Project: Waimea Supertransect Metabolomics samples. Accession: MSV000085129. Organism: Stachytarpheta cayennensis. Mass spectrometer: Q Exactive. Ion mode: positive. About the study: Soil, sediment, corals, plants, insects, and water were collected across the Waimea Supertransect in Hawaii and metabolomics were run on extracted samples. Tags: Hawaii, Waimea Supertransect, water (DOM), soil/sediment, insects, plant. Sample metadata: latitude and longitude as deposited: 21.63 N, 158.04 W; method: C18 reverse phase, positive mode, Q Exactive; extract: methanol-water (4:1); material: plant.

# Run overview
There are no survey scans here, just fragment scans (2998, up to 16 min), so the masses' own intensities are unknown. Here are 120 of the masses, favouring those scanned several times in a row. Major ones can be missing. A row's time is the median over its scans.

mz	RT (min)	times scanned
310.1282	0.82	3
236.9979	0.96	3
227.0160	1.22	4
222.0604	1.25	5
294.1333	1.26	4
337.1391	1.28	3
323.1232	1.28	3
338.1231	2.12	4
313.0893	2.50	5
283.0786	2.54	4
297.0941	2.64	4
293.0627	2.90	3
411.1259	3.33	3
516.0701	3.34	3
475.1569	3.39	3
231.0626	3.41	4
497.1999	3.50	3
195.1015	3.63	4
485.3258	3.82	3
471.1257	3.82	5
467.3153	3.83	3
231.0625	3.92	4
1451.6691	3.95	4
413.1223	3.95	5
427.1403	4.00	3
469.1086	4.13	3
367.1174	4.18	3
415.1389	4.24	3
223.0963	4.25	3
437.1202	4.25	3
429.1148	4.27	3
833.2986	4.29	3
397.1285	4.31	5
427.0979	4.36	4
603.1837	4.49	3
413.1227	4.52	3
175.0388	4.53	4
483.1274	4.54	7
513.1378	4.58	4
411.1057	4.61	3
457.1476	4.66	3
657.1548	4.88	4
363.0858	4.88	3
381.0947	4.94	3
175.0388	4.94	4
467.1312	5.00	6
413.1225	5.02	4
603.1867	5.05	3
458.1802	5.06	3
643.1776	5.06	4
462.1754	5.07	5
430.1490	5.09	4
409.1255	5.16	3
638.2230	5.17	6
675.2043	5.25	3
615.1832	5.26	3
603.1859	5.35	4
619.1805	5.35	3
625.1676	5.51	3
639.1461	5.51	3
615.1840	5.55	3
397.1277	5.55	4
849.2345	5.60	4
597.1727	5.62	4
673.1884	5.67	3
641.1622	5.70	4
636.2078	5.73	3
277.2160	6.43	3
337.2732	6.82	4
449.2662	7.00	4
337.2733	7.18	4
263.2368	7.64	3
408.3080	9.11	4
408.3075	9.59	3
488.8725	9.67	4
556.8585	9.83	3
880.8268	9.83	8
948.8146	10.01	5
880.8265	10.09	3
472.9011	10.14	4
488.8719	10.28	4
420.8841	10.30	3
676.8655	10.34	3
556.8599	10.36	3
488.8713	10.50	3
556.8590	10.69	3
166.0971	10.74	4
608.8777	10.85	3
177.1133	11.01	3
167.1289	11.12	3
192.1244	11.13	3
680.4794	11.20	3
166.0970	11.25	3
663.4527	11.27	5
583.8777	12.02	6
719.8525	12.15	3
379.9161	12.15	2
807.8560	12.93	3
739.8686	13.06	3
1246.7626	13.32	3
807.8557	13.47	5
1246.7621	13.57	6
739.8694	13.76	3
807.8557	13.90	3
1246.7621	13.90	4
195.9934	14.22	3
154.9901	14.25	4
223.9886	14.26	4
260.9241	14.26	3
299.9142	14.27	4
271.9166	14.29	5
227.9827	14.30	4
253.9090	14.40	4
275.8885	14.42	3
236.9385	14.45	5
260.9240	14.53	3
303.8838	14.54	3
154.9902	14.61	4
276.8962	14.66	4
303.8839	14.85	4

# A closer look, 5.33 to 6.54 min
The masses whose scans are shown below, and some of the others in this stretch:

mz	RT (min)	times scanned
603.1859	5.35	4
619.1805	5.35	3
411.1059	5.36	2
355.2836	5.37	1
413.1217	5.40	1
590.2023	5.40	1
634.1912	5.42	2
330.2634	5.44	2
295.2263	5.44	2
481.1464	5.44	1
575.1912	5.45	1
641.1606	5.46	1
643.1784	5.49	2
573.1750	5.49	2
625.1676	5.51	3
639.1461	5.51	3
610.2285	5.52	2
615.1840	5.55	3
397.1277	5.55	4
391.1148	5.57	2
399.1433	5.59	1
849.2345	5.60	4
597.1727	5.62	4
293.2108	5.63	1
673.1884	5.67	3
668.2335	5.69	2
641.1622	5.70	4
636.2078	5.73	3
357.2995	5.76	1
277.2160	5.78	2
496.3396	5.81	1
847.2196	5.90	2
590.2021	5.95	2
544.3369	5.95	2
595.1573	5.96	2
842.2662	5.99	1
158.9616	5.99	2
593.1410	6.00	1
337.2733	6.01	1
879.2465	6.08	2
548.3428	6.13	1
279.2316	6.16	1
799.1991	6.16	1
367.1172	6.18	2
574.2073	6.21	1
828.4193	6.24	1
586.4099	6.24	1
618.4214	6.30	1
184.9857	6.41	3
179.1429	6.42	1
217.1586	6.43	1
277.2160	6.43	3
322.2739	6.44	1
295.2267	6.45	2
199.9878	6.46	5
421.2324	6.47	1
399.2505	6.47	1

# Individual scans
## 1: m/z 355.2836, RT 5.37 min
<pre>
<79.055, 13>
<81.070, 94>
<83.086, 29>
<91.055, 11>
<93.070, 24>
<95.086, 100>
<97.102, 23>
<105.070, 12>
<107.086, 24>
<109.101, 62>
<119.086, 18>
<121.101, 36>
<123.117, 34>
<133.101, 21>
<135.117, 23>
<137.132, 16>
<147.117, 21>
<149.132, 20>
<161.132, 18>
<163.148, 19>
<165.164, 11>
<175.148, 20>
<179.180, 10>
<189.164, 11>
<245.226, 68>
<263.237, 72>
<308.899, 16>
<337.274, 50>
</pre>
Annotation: Ion C21H39O4+, likely [M+H]+ of C21H38O4; structure open. Confidence 0.95.
Peaks: m/z 79.055 C6H7+; m/z 81.070 C6H9+; m/z 83.086 C6H11+; m/z 91.055 C7H7+; m/z 93.070 C7H9+; m/z 95.086 C7H11+; m/z 97.102 C7H13+; m/z 105.070 C8H9+; m/z 107.086 C8H11+; m/z 109.101 C8H13+; m/z 119.086 C9H11+; m/z 121.101 C9H13+; m/z 123.117 C9H15+; m/z 133.101 C10H13+; m/z 135.117 C10H15+; m/z 137.132 C10H17+; m/z 147.117 C11H15+; m/z 149.132 C11H17+; m/z 161.132 C12H17+; m/z 163.148 C12H19+; m/z 165.164 C12H21+; m/z 175.148 C13H19+; m/z 179.180 C13H23+; m/z 189.164 C14H21+; m/z 245.226 C18H29+; m/z 337.274 C21H37O3+

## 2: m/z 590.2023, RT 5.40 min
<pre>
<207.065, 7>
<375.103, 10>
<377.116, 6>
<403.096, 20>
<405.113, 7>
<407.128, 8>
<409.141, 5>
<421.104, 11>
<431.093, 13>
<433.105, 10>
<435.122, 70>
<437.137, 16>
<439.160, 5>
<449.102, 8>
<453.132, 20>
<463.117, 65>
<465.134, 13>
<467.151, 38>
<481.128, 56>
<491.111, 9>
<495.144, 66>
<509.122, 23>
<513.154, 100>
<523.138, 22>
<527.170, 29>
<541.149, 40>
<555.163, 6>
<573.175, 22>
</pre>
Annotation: Ion C32H32NO10+, likely [M+NH4]+ of C32H28O10; structure open. Confidence 0.92.
Peaks: m/z 207.065 C11H11O4+; m/z 407.128 C27H19O4+; m/z 463.117 C29H19O6+; m/z 465.134 C29H21O6+; m/z 467.151 C29H23O6+; m/z 481.128 C29H21O7+; m/z 495.144 C30H23O7+; m/z 513.154 C30H25O8+; m/z 523.138 C31H23O8+; m/z 527.170 C31H27O8+; m/z 541.149 C31H25O9+; m/z 573.175 C32H29O10+

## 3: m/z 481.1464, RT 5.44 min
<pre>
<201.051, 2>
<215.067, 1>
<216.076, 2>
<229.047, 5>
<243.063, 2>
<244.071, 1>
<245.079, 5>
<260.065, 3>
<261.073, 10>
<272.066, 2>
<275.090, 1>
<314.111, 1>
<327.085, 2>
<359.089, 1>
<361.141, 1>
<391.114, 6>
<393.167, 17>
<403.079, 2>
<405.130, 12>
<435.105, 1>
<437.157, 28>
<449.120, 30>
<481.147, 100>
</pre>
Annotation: Ion C24H26NaO9+, likely [M+Na]+ of C24H26O9; structure open. Confidence 0.95.
Peaks: m/z 229.047 C11H10NaO4+; m/z 243.063 C12H12NaO4+; m/z 245.079 C12H14NaO4+; m/z 327.085 C16H16NaO6+; m/z 361.141 C21H22NaO4+; m/z 393.167 C22H26NaO5+; m/z 435.105 C22H20NaO8+; m/z 437.157 C23H26NaO7+; m/z 449.120 C23H22NaO8+; m/z 481.147 precursor

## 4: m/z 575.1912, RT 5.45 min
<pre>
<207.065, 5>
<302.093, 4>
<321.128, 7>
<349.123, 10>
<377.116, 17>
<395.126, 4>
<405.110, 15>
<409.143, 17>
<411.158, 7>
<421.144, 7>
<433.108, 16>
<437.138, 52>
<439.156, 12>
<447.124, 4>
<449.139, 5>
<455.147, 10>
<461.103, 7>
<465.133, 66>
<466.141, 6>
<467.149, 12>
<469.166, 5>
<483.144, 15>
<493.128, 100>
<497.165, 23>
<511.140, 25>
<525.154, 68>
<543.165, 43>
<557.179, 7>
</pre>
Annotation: Ion C32H31O10+, likely [M+H]+ of C32H30O10; structure open. Confidence 0.92.
Peaks: m/z 207.065 C11H11O4+; m/z 321.128 C24H17O+; m/z 349.123 C25H17O2+; m/z 409.143 C27H21O4+; m/z 421.144 C28H21O4+; m/z 437.138 C28H21O5+; m/z 439.156 C28H23O5+; m/z 447.124 C29H19O5+; m/z 449.139 C29H21O5+; m/z 461.103 C29H17O6+; m/z 465.133 C29H21O6+; m/z 467.149 C29H23O6+; m/z 469.166 C29H25O6+; m/z 483.144 C29H23O7+; m/z 493.128 C30H21O7+; m/z 511.140 C30H23O8+; m/z 525.154 C31H25O8+; m/z 543.165 C31H27O9+

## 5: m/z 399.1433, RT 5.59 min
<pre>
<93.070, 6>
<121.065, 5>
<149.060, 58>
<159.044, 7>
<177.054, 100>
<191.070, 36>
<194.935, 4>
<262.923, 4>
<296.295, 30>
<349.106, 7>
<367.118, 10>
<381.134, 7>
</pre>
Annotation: Composition C22H23O7+; not identified further. Confidence 0.92.
Peaks: m/z 93.070 C7H9+; m/z 121.065 C8H9O+; m/z 149.060 C9H9O2+; m/z 159.044 C10H7O2+; m/z 177.054 C10H9O3+; m/z 191.070 C11H11O3+; m/z 367.118 C21H19O6+; m/z 381.134 C22H21O6+

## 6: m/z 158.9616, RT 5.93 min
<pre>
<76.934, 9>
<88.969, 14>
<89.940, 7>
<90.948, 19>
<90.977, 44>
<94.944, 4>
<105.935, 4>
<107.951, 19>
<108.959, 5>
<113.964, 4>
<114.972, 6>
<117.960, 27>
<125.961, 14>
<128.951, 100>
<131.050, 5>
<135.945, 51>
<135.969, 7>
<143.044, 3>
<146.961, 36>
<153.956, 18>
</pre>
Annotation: Reads as salt cluster ion. Confidence 0.80.

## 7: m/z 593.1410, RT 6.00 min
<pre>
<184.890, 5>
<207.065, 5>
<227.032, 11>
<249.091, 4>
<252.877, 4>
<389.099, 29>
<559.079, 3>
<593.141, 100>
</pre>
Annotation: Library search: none. Candidate ion formulas, none certain: C32H26NaO10+, score 0.39; C27H30O13P+, score 0.20.

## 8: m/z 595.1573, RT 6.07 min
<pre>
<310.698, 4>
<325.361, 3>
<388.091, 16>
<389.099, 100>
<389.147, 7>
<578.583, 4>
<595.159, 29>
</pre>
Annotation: Ion formula probably C32H28NaO10+. This scan alone may not settle the call.

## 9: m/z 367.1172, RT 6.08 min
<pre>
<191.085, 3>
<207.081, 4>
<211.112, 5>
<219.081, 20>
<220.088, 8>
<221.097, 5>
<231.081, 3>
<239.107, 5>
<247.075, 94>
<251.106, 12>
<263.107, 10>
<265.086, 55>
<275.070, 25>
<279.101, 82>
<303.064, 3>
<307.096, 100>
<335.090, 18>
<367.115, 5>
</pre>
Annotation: Ion C21H19O6+, likely [M+H]+ of C21H18O6; structure open. Confidence 0.74.
Peaks: m/z 211.112 C15H15O+; m/z 219.081 C16H11O+; m/z 221.097 C16H13O+; m/z 239.107 C16H15O2+; m/z 247.075 C17H11O2+; m/z 251.106 C17H15O2+; m/z 263.107 C18H15O2+; m/z 265.086 C17H13O3+; m/z 275.070 C18H11O3+; m/z 279.101 C18H15O3+; m/z 367.115 precursor

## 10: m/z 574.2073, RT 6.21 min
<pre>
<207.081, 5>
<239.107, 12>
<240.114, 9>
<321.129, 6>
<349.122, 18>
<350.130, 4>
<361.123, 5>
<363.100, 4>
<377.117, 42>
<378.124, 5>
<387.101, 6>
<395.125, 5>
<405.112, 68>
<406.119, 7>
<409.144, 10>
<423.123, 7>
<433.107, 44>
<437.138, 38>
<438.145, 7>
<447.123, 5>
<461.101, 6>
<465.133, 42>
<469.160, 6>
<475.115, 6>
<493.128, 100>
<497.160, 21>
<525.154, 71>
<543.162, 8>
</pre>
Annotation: Ion C32H32NO9+, likely [M+NH4]+ of C32H28O9; structure open. Confidence 0.71.
Peaks: m/z 207.081 C15H11O+; m/z 239.107 C16H15O2+; m/z 321.129 C24H17O+; m/z 349.122 C25H17O2+; m/z 361.123 C26H17O2+; m/z 377.117 C26H17O3+; m/z 409.144 C27H21O4+; m/z 423.123 C27H19O5+; m/z 447.123 C29H19O5+; m/z 465.133 C29H21O6+; m/z 493.128 C30H21O7+; m/z 497.160 C30H25O7+; m/z 525.154 C31H25O8+

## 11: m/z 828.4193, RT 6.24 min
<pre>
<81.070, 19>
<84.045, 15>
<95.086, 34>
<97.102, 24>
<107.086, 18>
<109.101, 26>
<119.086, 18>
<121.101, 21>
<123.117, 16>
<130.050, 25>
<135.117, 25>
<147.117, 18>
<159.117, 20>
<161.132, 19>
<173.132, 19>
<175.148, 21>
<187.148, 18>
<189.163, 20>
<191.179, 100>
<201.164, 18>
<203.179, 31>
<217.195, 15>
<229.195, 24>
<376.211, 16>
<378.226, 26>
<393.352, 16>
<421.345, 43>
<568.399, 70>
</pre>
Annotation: Ion C41H66NO14S+, likely [M+H]+ of C41H65NO14S; structure open. Confidence 0.78.
Peaks: m/z 81.070 C6H9+; m/z 84.045 C4H6NO+; m/z 95.086 C7H11+; m/z 97.102 C7H13+; m/z 107.086 C8H11+; m/z 109.101 C8H13+; m/z 119.086 C9H11+; m/z 121.101 C9H13+; m/z 123.117 C9H15+; m/z 130.050 C5H8NO3+; m/z 135.117 C10H15+; m/z 147.117 C11H15+; m/z 159.117 C12H15+; m/z 161.132 C12H17+; m/z 173.132 C13H17+; m/z 175.148 C13H19+; m/z 187.148 C14H19+; m/z 189.163 C14H21+; m/z 191.179 C14H23+; m/z 201.164 C15H21+; m/z 203.179 C15H23+; m/z 217.195 C16H25+; m/z 229.195 C17H25+; m/z 378.226 C25H32NS+; m/z 393.352 C29H45+

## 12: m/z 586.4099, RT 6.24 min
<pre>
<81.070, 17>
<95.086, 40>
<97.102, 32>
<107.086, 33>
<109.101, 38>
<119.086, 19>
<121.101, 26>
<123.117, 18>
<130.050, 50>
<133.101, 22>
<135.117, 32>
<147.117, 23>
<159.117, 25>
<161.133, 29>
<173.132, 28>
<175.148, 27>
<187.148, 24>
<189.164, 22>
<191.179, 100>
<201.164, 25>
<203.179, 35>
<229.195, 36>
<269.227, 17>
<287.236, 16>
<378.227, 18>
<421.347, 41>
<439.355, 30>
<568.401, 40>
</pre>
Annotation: Ion C35H56NO6+, likely [M+H]+ of C35H55NO6; structure open. Confidence 0.71.
Peaks: m/z 81.070 C6H9+; m/z 95.086 C7H11+; m/z 97.102 C7H13+; m/z 107.086 C8H11+; m/z 109.101 C8H13+; m/z 119.086 C9H11+; m/z 121.101 C9H13+; m/z 123.117 C9H15+; m/z 130.050 C5H8NO3+; m/z 133.101 C10H13+; m/z 135.117 C10H15+; m/z 147.117 C11H15+; m/z 159.117 C12H15+; m/z 161.133 C12H17+; m/z 173.132 C13H17+; m/z 175.148 C13H19+; m/z 187.148 C14H19+; m/z 189.164 C14H21+; m/z 191.179 C14H23+; m/z 201.164 C15H21+; m/z 203.179 C15H23+; m/z 269.227 C20H29+; m/z 378.227 C21H32NO5+; m/z 421.347 C30H45O+; m/z 568.401 C35H54NO5+

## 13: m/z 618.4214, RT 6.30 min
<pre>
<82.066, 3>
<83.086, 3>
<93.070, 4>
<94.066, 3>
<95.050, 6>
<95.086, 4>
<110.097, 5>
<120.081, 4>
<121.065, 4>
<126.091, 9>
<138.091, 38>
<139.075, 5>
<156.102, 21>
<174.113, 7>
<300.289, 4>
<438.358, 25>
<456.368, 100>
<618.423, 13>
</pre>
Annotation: Ion formula probably C32H60NO10+. Confidence 0.52.
Peaks: m/z 93.070 C7H9+; m/z 95.050 C6H7O+; m/z 110.097 C7H12N+; m/z 120.081 C8H10N+; m/z 121.065 C8H9O+; m/z 126.091 C7H12NO+; m/z 138.091 C8H12NO+; m/z 139.075 C8H11O2+; m/z 156.102 C8H14NO2+; m/z 174.113 C8H16NO3+; m/z 300.289 C18H38NO2+; m/z 438.358 C26H48NO4+; m/z 456.368 C26H50NO5+; m/z 618.423 precursor

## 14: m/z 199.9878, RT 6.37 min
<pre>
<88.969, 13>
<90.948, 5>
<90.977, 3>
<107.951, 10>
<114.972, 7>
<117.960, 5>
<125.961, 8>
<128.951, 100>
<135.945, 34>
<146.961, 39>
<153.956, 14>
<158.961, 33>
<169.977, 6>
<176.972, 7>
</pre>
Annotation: Reads as inorganic or metal-containing ion. Confidence 0.80.

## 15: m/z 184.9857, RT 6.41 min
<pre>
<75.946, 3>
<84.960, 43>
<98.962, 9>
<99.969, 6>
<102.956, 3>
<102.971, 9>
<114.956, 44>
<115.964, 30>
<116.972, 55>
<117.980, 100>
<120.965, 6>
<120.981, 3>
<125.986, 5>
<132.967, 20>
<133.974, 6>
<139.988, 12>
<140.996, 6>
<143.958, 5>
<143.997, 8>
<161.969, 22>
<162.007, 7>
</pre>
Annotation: Reads as inorganic or metal-containing ion. Confidence 0.80.

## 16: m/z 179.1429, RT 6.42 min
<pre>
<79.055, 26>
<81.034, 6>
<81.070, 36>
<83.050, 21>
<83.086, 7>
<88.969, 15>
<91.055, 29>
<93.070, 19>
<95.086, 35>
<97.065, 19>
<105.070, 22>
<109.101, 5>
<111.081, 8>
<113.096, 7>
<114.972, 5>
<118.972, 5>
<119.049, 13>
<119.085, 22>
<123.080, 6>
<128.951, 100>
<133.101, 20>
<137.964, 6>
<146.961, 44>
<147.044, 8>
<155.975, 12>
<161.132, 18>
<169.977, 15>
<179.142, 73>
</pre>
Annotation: Composition C12H19O+; not identified further. Confidence 1.00.
Peaks: m/z 79.055 C6H7+; m/z 81.034 C5H5O+; m/z 81.070 C6H9+; m/z 83.050 C5H7O+; m/z 83.086 C6H11+; m/z 91.055 C7H7+; m/z 93.070 C7H9+; m/z 95.086 C7H11+; m/z 97.065 C6H9O+; m/z 105.070 C8H9+; m/z 109.101 C8H13+; m/z 111.081 C7H11O+; m/z 113.096 C7H13O+; m/z 119.085 C9H11+; m/z 123.080 C8H11O+; m/z 133.101 C10H13+; m/z 161.132 C12H17+; m/z 179.142 precursor

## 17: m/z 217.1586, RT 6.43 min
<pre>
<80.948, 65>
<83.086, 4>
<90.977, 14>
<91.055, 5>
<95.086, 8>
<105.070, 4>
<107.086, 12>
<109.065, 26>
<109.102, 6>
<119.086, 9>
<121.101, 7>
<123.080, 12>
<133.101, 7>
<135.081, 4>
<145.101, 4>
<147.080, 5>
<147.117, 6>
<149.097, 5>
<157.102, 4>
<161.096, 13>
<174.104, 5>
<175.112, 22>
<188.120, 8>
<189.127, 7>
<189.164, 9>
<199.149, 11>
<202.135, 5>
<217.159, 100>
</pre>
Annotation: Composition C15H21O+; not identified further. Confidence 1.00.
Peaks: m/z 83.086 C6H11+; m/z 91.055 C7H7+; m/z 95.086 C7H11+; m/z 105.070 C8H9+; m/z 107.086 C8H11+; m/z 109.065 C7H9O+; m/z 109.102 C8H13+; m/z 119.086 C9H11+; m/z 121.101 C9H13+; m/z 123.080 C8H11O+; m/z 133.101 C10H13+; m/z 135.081 C9H11O+; m/z 145.101 C11H13+; m/z 147.080 C10H11O+; m/z 147.117 C11H15+; m/z 149.097 C10H13O+; m/z 157.102 C12H13+; m/z 161.096 C11H13O+; m/z 175.112 C12H15O+; m/z 188.120 C13H16O+•; m/z 189.127 C13H17O+; m/z 189.164 C14H21+; m/z 199.149 C15H19+; m/z 217.159 precursor

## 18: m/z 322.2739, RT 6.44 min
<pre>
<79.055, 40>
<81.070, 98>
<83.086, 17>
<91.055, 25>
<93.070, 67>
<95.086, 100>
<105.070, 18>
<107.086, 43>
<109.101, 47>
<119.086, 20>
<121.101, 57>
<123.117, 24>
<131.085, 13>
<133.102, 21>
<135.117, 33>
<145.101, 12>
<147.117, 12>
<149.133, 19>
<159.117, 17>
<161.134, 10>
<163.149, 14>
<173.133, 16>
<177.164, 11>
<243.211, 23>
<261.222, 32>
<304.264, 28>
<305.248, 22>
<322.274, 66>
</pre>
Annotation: Tentatively the lipid NAE 18:3 (C20H35NO2, [M+H]+). Confidence 0.58.
Peaks: m/z 79.055 C6H7+; m/z 81.070 C6H9+; m/z 83.086 C6H11+; m/z 91.055 C7H7+; m/z 93.070 C7H9+; m/z 95.086 C7H11+; m/z 105.070 C8H9+; m/z 107.086 C8H11+; m/z 109.101 C8H13+; m/z 119.086 C9H11+; m/z 121.101 C9H13+; m/z 123.117 C9H15+; m/z 131.085 C10H11+; m/z 133.102 C10H13+; m/z 135.117 C10H15+; m/z 145.101 C11H13+; m/z 147.117 C11H15+; m/z 149.133 C11H17+; m/z 159.117 C12H15+; m/z 163.149 C12H19+; m/z 173.133 C13H17+; m/z 177.164 C13H21+; m/z 243.211 C18H27+; m/z 261.222 C18H29O+; m/z 304.264 C20H34NO+; m/z 305.248 C20H33O2+; m/z 322.274 precursor

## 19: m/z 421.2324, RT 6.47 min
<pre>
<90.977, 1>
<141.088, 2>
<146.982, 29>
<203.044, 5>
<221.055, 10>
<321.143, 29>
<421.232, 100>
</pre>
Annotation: Ion C18H39NaO7P+, likely [M+Na]+ of C18H39O7P; structure open. Confidence 1.00. Class: Organic phosphoric acids and derivatives.
Ranked candidates for C18H39O7P [M+Na]+: 17% Tri(butoxyethyl)phosphate, CCCCOCCOP(=O)(OCCOCCCC)OCCOCCCC; 83% something else
Peaks: m/z 141.088 C6H14NaO2+; m/z 146.982 C2H5NaO4P+; m/z 203.044 C6H13NaO4P+; m/z 221.055 C6H15NaO5P+; m/z 421.232 precursor

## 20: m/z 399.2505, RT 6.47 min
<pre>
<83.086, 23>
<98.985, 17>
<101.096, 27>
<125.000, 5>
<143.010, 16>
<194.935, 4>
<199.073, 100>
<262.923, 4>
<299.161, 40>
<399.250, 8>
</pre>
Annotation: Elutes with scan 19, and the two masses fit one molecule, C18H39O7P, as [M+Na]+ there and [M+H]+ here. [M+H]+, C18H39O7P, CCCCOCCOP(=O)(OCCOCCCC)OCCOCCCC, Tri(butoxyethyl)phosphate [level 2]. Class: Organic acids and derivatives > Organic phosphoric acids and derivatives.
Peaks: m/z 83.086 C6H11+; m/z 98.985 H4O4P+; m/z 101.096 C6H13O+ (*CCOCCCC); m/z 125.000 C2H6O4P+; m/z 143.010 C2H8O5P+; m/z 199.073 C6H16O5P+; m/z 399.250 precursor

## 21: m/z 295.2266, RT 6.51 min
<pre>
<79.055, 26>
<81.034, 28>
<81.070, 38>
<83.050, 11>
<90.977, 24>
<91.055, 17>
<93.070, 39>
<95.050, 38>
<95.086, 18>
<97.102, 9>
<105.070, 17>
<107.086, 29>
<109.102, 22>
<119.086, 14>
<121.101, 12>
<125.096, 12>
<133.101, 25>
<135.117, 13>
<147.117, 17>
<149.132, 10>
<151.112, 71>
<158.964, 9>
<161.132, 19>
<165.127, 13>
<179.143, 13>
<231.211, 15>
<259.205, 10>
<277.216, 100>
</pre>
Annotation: Composition C18H31O3+; not identified further. Confidence 1.00. Class: Fatty Acyls.
Peaks: m/z 79.055 C6H7+; m/z 81.034 C5H5O+; m/z 81.070 C6H9+; m/z 83.050 C5H7O+; m/z 91.055 C7H7+; m/z 93.070 C7H9+; m/z 95.050 C6H7O+; m/z 95.086 C7H11+; m/z 97.102 C7H13+; m/z 105.070 C8H9+; m/z 107.086 C8H11+; m/z 109.102 C8H13+; m/z 119.086 C9H11+; m/z 121.101 C9H13+; m/z 125.096 C8H13O+; m/z 133.101 C10H13+; m/z 135.117 C10H15+; m/z 147.117 C11H15+; m/z 149.132 C11H17+; m/z 151.112 C10H15O+; m/z 161.132 C12H17+; m/z 165.127 C11H17O+; m/z 179.143 C12H19O+; m/z 231.211 C17H27+; m/z 259.205 C18H27O+

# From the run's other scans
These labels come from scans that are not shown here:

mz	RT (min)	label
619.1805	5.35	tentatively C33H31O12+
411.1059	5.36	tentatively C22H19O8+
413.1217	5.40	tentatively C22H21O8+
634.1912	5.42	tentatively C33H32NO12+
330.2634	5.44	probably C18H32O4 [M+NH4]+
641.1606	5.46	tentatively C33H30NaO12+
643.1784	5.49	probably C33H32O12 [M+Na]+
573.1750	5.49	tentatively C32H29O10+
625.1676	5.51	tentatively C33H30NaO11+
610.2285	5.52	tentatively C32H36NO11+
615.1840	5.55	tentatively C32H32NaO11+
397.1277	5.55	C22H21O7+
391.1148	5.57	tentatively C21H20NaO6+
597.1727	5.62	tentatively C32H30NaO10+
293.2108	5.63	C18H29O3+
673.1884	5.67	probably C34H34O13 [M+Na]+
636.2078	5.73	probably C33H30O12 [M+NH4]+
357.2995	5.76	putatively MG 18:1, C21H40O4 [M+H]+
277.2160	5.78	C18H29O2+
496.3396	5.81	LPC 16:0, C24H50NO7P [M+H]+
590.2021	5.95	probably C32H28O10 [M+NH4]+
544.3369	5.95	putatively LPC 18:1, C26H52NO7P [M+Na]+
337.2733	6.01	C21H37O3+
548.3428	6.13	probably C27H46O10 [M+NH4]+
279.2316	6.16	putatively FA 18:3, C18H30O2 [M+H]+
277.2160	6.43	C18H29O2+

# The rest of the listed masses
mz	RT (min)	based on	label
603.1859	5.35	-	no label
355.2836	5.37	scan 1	probably C21H38O4 [M+H]+
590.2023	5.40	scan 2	probably C32H28O10 [M+NH4]+
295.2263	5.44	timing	probably [M+H-H2O]+ of the molecule that gives 330.2634 (C18H32O4)
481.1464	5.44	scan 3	probably C24H26O9 [M+Na]+
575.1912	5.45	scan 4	probably C32H30O10 [M+H]+
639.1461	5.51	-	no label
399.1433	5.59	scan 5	C22H23O7+
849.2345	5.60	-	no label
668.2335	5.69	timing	probably [M+NH4]+ of the molecule that gives 673.1884 (C34H34O13)
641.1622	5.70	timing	probably [M+Na]+ of the molecule that gives 636.2078 (C33H30O12)
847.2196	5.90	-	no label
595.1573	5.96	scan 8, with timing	probably [M+Na]+ of the molecule that gives 590.2021 (C32H28O10)
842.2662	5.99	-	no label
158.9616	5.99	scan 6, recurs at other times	probably a salt cluster ion (perhaps background, or a peak's tail)
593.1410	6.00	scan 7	no label
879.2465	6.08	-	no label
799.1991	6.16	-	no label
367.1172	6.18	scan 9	probably C21H18O6 [M+H]+
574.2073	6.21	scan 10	probably C32H28O9 [M+NH4]+
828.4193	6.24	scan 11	probably C41H65NO14S [M+H]+
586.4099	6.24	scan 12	probably C35H55NO6 [M+H]+
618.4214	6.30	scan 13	tentatively C32H60NO10+
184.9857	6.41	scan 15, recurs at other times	probably an inorganic or metal-containing ion (perhaps background, or a peak's tail)
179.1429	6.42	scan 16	C12H19O+
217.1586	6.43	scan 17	C15H21O+
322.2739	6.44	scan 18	tentatively NAE 18:3, C20H35NO2 [M+H]+
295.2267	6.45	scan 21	C18H31O3+
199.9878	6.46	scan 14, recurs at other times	probably an inorganic or metal-containing ion (perhaps background, or a peak's tail)
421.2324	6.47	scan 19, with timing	probably [M+Na]+ of the molecule that gives 399.2505 (putatively Tri(butoxyethyl)phosphate), usually a lab contaminant
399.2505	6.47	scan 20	putatively Tri(butoxyethyl)phosphate, C18H39O7P [M+H]+, usually a lab contaminant

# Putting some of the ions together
- At 5.44 min, 2 masses probably come from one molecule, C18H32O4: 330.2634 [M+NH4]+ and 295.2263 [M+H-H2O]+.
- At 5.67 min, 2 masses probably come from one molecule, C34H34O13: 673.1884 [M+Na]+ and 668.2335 [M+NH4]+.
- At 5.73 min, 2 masses probably come from one molecule, C33H30O12: 636.2078 [M+NH4]+ and 641.1622 [M+Na]+.
- At 5.95 min, 2 masses probably come from one molecule, C32H28O10: 590.2021 [M+NH4]+ and 595.1573 [M+Na]+.
- At 6.47 min, 2 masses probably come from one molecule, putatively Tri(butoxyethyl)phosphate (C18H39O7P), usually a lab contaminant: 399.2505 [M+H]+ and 421.2324 [M+Na]+.